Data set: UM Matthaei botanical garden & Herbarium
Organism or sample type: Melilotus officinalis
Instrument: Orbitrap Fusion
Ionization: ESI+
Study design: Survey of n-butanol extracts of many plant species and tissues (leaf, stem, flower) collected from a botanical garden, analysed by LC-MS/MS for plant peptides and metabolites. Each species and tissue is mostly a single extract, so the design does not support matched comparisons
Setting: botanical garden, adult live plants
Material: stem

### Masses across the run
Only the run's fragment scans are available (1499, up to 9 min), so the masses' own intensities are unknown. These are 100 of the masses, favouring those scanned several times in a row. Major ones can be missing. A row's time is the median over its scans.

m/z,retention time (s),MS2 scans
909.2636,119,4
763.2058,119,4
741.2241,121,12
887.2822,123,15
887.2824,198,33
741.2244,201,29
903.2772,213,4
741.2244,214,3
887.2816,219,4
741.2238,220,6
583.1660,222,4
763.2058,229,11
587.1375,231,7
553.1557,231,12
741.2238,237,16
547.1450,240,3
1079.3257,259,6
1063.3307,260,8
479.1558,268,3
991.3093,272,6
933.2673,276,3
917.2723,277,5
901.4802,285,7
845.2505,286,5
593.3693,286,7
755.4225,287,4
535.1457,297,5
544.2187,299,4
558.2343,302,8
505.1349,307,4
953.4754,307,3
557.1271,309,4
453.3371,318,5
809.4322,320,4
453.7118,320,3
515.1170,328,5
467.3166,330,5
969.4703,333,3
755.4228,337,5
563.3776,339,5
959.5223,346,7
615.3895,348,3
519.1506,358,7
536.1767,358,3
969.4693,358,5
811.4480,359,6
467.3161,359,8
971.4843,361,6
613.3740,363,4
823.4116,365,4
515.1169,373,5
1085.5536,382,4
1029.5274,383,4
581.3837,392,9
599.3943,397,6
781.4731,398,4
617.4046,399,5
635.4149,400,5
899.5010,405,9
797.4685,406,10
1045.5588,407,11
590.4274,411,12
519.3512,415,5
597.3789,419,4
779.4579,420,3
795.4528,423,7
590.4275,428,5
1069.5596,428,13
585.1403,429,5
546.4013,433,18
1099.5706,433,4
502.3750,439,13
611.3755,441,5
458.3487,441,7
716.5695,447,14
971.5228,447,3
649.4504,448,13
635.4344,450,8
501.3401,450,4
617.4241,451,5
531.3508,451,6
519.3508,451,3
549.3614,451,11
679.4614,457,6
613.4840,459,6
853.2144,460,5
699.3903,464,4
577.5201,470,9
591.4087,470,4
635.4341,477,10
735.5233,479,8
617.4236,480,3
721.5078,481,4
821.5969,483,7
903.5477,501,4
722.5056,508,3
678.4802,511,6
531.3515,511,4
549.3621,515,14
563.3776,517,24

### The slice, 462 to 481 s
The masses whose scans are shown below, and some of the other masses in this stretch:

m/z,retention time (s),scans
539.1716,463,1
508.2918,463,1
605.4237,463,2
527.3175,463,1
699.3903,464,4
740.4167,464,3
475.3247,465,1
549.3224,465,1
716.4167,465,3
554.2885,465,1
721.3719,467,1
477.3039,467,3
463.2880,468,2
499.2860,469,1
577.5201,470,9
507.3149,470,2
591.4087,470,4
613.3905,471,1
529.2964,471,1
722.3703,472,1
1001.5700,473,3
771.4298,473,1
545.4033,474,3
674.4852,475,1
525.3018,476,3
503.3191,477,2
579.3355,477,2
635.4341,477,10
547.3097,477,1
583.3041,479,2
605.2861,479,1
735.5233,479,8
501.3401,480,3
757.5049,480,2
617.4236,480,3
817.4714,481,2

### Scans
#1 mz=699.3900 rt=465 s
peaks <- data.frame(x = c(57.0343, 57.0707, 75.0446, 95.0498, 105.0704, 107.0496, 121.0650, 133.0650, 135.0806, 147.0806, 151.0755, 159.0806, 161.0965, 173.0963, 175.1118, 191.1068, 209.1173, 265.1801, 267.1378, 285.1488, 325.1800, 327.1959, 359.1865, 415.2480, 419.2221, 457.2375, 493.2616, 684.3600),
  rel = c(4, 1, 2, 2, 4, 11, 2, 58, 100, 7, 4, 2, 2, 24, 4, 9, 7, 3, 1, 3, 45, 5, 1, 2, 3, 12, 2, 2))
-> Tentatively CCCCOCC(O)COc1ccc(C(C)(C)c2ccc(OCC(O)COc3ccc(C(C)(C)c4ccc(OCC5CO5)cc4)cc3)cc2)cc1 or a related isomer (C43H54O8, [M+H]+). Confidence 0.52. Class: Benzene and substituted derivatives.
Assigned peaks:
107.0496: C7H7O+
133.0650: C9H9O+
135.0806: C9H11O+
147.0806: C10H11O+
151.0755: C9H11O2+
173.0963: C12H13O+
191.1068: C12H15O2+
209.1173: C12H17O3+
325.1800: C21H25O3+
327.1959: C21H27O3+
457.2375: C30H33O4+
Possible structures for C43H54O8 [M+H]+ (probability):
0.40 CCCCOCC(O)COc1ccc(C(C)(C)c2ccc(OCC(O)COc3ccc(C(C)(C)c4ccc(OCC5CO5)cc4)cc3)cc2)cc1
0.12 CC(C)COCC(O)COc1ccc(C(C)(C)c2ccc(OCC(O)COc3ccc(C(C)(C)c4ccc(OCC5CO5)cc4)cc3)cc2)cc1
0.48 not listed

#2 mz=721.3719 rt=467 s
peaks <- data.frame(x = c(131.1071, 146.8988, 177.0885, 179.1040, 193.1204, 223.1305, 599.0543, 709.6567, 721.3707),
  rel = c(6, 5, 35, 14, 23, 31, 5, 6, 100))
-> Elutes with scan 1, and together they fit one molecule, C43H54O8, as [M+H]+ there and [M+Na]+ here. That would make the ion C43H54NaO8+.
Assigned peaks:
131.1071: C7H15O2+
177.0885: C9H14NaO2+
179.1040: C9H16NaO2+
193.1204: C10H18NaO2+
223.1305: C11H20NaO3+
721.3707: C43H54NaO8+ (precursor)

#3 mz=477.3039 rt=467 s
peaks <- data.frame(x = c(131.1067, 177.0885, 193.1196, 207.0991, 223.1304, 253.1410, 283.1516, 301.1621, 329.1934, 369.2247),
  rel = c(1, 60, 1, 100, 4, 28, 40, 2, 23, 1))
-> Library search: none. No formula scored well.

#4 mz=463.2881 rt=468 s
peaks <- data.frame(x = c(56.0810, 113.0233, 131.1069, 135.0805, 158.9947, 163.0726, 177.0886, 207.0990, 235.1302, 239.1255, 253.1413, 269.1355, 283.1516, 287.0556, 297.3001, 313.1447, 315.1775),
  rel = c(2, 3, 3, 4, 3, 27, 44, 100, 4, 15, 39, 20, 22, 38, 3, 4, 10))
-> Best ion formula, uncertain: C19H39N6O7+. Confidence 0.58.
Assigned peaks:
163.0726: C6H7N6+
177.0886: C7H9N6+
207.0990: C8H11N6O+
239.1255: C9H15N6O2+
253.1413: C10H17N6O2+
269.1355: C9H21N2O7+
283.1516: C10H23N2O7+
315.1775: C12H23N6O4+

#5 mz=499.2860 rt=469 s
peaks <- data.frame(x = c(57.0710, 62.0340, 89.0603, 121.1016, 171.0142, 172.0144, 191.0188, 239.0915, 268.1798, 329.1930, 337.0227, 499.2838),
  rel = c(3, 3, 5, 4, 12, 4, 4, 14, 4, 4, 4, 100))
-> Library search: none. No formula scored well. By mass alone: 121.1016 C9H13+, 89.0603 C4H9O2+. Commonly read as 89.0603 (polyethylene glycol unit), though other structures fit.

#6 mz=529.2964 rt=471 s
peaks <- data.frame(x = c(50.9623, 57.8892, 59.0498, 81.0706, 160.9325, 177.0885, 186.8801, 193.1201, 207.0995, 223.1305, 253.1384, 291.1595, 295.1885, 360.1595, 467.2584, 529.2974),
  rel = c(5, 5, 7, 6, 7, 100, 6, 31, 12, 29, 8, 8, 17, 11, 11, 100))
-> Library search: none. No formula scored well. By mass alone: 81.0706 C6H9+, 59.0498 C3H7O+.

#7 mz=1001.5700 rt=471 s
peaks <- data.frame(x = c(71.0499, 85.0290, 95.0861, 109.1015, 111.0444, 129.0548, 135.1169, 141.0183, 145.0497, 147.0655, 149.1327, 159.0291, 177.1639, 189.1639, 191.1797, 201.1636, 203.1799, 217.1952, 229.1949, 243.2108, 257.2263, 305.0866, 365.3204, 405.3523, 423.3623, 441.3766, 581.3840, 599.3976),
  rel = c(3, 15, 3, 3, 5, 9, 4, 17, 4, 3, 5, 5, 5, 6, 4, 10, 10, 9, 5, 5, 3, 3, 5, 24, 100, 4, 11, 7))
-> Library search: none. No formula scored well. By mass alone: 129.0548 C6H9O3+, 111.0444 C6H7O2+, 85.0290 C4H5O2+.

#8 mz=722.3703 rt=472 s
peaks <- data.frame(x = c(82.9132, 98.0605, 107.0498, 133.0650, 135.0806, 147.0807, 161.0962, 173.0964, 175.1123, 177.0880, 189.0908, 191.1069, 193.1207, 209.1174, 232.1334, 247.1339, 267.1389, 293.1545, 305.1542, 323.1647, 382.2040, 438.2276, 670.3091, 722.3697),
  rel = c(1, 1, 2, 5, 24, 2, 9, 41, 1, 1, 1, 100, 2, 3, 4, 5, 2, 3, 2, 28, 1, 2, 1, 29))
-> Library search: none. Formula candidates: C44H52NO8+ 0.22. By mass alone: 135.0806 C9H11O+.

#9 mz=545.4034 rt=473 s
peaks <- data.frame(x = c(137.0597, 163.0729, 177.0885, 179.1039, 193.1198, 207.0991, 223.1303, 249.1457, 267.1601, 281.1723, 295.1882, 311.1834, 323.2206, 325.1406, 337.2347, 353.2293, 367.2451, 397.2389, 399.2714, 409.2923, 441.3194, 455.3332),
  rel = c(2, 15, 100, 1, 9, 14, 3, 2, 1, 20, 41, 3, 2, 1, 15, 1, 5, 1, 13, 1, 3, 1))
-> Best ion formula, uncertain: C26H53N6O6+. Confidence 0.54.
Assigned peaks:
163.0729: C6H7N6+
177.0885: C7H9N6+
193.1198: C8H13N6+
207.0991: C8H11N6O+
337.2347: C15H33N2O6+
399.2714: C18H35N6O4+

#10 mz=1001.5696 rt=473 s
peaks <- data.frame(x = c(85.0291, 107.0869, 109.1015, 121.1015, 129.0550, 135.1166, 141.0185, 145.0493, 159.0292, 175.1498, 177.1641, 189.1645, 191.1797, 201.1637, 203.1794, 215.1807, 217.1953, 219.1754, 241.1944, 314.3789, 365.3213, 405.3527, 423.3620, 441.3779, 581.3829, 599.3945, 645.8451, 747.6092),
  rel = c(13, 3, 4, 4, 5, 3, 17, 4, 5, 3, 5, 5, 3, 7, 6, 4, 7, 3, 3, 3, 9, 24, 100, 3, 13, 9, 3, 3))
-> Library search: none. No formula scored well. By mass alone: 129.0550 C6H9O3+, 85.0291 C4H5O2+.

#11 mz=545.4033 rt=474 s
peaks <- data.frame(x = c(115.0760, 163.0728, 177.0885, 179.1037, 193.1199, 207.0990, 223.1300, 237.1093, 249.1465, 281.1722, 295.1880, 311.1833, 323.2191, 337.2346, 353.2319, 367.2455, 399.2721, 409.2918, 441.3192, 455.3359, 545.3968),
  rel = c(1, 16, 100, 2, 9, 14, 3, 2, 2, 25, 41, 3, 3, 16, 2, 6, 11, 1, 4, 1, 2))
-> Best ion formula, uncertain: C26H53N6O6+. Confidence 0.54.
Assigned peaks:
163.0728: C6H7N6+
177.0885: C7H9N6+
193.1199: C8H13N6+
207.0990: C8H11N6O+
337.2346: C15H33N2O6+
399.2721: C18H35N6O4+
545.3968: C26H53N6O6+ (precursor)

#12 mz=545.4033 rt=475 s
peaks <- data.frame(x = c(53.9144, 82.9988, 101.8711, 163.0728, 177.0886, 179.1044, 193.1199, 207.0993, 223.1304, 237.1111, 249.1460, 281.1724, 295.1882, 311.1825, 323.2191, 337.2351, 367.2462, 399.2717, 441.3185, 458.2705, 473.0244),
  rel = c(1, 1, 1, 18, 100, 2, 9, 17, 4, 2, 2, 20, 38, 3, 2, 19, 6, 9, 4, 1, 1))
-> Best ion formula, uncertain: C26H53N6O6+. Confidence 0.54.
Assigned peaks:
163.0728: C6H7N6+
177.0886: C7H9N6+
193.1199: C8H13N6+
207.0993: C8H11N6O+
337.2351: C15H33N2O6+
399.2717: C18H35N6O4+
441.3185: C21H41N6O4+

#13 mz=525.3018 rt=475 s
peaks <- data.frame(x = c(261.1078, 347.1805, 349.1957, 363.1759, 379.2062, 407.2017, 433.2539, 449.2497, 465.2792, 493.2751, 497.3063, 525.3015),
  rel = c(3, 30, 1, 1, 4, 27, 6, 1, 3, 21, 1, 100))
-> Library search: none. Formula candidates: C23H45N2O11+ 0.35. Precursor loses CH4O to 493.2751.

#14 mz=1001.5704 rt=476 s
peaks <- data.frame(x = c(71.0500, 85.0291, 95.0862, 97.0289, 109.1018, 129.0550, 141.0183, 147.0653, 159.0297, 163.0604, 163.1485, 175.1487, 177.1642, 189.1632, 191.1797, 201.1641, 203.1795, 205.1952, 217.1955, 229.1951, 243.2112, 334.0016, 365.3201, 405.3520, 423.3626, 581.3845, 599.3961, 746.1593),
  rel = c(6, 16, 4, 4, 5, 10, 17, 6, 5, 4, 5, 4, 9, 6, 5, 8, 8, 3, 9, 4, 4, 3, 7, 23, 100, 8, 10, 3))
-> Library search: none. No formula scored well. By mass alone: 129.0550 C6H9O3+, 109.1018 C8H13+, 85.0291 C4H5O2+, 71.0500 C4H7O+.

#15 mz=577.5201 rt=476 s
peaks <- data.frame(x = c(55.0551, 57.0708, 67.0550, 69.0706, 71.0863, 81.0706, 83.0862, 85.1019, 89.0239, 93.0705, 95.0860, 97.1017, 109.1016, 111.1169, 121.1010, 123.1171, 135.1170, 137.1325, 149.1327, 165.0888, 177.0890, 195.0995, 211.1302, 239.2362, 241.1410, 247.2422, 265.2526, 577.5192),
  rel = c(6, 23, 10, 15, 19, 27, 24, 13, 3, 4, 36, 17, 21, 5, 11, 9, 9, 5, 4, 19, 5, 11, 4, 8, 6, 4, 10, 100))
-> The ion is C37H69O4+. Confidence 1.00. Class: Glycerolipids.
Assigned peaks:
55.0551: C4H7+
57.0708: C4H9+
67.0550: C5H7+
69.0706: C5H9+
71.0863: C5H11+
81.0706: C6H9+
83.0862: C6H11+
85.1019: C6H13+
89.0239: C3H5O3+
93.0705: C7H9+
95.0860: C7H11+
97.1017: C7H13+
109.1016: C8H13+
111.1169: C8H15+
121.1010: C9H13+
123.1171: C9H15+
135.1170: C10H15+
137.1325: C10H17+
149.1327: C11H17+
239.2362: C16H31O+
247.2422: C18H31+
265.2526: C18H33O+
577.5192: C37H69O4+ (precursor)

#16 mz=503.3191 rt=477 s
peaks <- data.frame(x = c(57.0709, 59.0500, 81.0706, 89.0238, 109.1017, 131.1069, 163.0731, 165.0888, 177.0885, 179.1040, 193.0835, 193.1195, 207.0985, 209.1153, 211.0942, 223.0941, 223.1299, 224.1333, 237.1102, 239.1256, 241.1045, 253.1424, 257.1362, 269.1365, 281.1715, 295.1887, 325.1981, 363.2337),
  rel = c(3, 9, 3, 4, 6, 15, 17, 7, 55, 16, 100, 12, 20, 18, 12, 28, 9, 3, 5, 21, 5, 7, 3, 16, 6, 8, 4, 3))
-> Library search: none. No formula scored well. By mass alone: 131.1069 C7H15O2+, 109.1017 C8H13+, 59.0500 C3H7O+.

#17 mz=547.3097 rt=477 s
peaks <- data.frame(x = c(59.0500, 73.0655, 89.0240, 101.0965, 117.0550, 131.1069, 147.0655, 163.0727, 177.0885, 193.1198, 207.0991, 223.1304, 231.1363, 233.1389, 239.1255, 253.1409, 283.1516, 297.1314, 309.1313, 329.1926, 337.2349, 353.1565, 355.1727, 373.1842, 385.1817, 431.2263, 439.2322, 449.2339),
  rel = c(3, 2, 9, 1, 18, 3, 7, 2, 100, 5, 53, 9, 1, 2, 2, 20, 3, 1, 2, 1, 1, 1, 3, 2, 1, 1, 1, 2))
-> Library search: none. No formula scored well. By mass alone: 117.0550 C5H9O3+, 89.0240 C3H5O3+.

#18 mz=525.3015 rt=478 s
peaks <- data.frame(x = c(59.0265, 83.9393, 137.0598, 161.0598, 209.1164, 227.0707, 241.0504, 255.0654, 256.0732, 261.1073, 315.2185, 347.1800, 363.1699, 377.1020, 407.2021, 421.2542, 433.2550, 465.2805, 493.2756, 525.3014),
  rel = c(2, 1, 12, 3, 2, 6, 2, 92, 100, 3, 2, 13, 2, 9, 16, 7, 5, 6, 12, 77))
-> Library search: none. Formula candidates: C35H41O4+ 0.09. Precursor loses CH4O to 493.2756.

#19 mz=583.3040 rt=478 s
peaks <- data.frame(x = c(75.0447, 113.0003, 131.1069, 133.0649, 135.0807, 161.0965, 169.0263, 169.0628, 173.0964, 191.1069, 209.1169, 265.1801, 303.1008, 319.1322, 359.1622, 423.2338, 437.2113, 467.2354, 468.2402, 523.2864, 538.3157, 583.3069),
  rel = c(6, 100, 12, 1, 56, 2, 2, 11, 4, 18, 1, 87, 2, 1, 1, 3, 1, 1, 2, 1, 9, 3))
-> Likely formula C30H47O9P ([M+H]+, ion C30H48O9P+). Confidence 0.89. Class: Benzene and substituted derivatives.
Assigned peaks:
75.0447: C3H7O2+
113.0003: CH6O4P+
131.1069: C7H15O2+
135.0807: C9H11O+
169.0628: C5H14O4P+
173.0964: C12H13O+
191.1069: C12H15O2+
265.1801: C16H25O3+
583.3069: C30H48O9P+ (precursor)
Possible structures for C30H47O9P [M+H]+ (probability):
0.16 CCCCOCC(O)COc1ccc(C(C)(C)c2ccc(OCC(O)COP(=O)(OC)OCCCC)cc2)cc1 (in silico)
0.84 not listed

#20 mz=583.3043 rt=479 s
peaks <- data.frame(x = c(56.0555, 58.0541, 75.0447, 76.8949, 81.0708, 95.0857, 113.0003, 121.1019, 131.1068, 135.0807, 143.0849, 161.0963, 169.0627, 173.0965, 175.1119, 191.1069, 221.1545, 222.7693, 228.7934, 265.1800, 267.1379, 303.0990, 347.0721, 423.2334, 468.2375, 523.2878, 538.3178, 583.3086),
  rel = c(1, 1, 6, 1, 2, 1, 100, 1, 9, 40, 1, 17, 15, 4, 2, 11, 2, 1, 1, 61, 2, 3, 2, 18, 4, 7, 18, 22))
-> Likely formula C30H47O9P ([M+H]+, ion C30H48O9P+). Confidence 0.89. Class: Benzene and substituted derivatives.
Assigned peaks:
75.0447: C3H7O2+
113.0003: CH6O4P+
131.1068: C7H15O2+
135.0807: C9H11O+
161.0963: C11H13O+
169.0627: C5H14O4P+
173.0965: C12H13O+
191.1069: C12H15O2+
265.1800: C16H25O3+
583.3086: C30H48O9P+ (precursor)
Possible structures for C30H47O9P [M+H]+ (probability):
0.16 CCCCOCC(O)COc1ccc(C(C)(C)c2ccc(OCC(O)COP(=O)(OC)OCCCC)cc2)cc1 (in silico)
0.84 not listed

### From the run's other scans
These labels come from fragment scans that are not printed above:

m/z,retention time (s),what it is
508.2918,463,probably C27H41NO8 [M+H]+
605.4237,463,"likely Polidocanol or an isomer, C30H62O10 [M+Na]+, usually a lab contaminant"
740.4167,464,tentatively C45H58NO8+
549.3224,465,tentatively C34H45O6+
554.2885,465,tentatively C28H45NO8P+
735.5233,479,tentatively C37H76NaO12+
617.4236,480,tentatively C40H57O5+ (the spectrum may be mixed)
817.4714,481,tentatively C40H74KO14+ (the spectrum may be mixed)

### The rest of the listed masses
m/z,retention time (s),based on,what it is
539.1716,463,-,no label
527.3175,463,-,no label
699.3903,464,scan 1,"tentatively CCCCOCC(O)COc1ccc(C(C)(C)c2ccc(OCC(O)COc3ccc(C(C)(C)c4ccc(OCC5CO5)cc4)cc3)cc2)cc1 or an isomer, C43H54O8 [M+H]+"
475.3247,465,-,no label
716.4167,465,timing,probably [M+NH4]+ of the molecule that gives 699.3903 (C43H54O8)
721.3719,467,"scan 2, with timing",probably [M+Na]+ of the molecule that gives 699.3903 (C43H54O8)
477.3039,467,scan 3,no label
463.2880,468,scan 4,tentatively C19H39N6O7+
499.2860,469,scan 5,no label
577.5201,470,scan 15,C37H69O4+
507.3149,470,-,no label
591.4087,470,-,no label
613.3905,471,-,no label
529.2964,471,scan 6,no label
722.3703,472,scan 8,no label
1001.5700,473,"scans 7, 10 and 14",no label
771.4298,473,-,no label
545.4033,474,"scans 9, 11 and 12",tentatively C26H53N6O6+
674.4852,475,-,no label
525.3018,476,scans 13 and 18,no label
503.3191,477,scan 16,no label
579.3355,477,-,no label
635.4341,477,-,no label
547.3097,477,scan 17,no label
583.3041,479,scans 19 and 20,probably C30H47O9P [M+H]+
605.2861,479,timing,probably [M+Na]+ of the molecule that gives 583.3041 (C30H47O9P)
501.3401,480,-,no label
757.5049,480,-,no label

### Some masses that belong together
- At 464 s, 3 masses probably come from one molecule, tentatively CCCCOCC(O)COc1ccc(C(C)(C)c2ccc(OCC(O)COc3ccc(C(C)(C)c4ccc(OCC5CO5)cc4)cc3)cc2)cc1 or an isomer (C43H54O8): 699.3903 [M+H]+, 721.3719 [M+Na]+ and 716.4167 [M+NH4]+.
- At 479 s, 2 masses probably come from one molecule, C30H47O9P: 583.3041 [M+H]+ and 605.2861 [M+Na]+.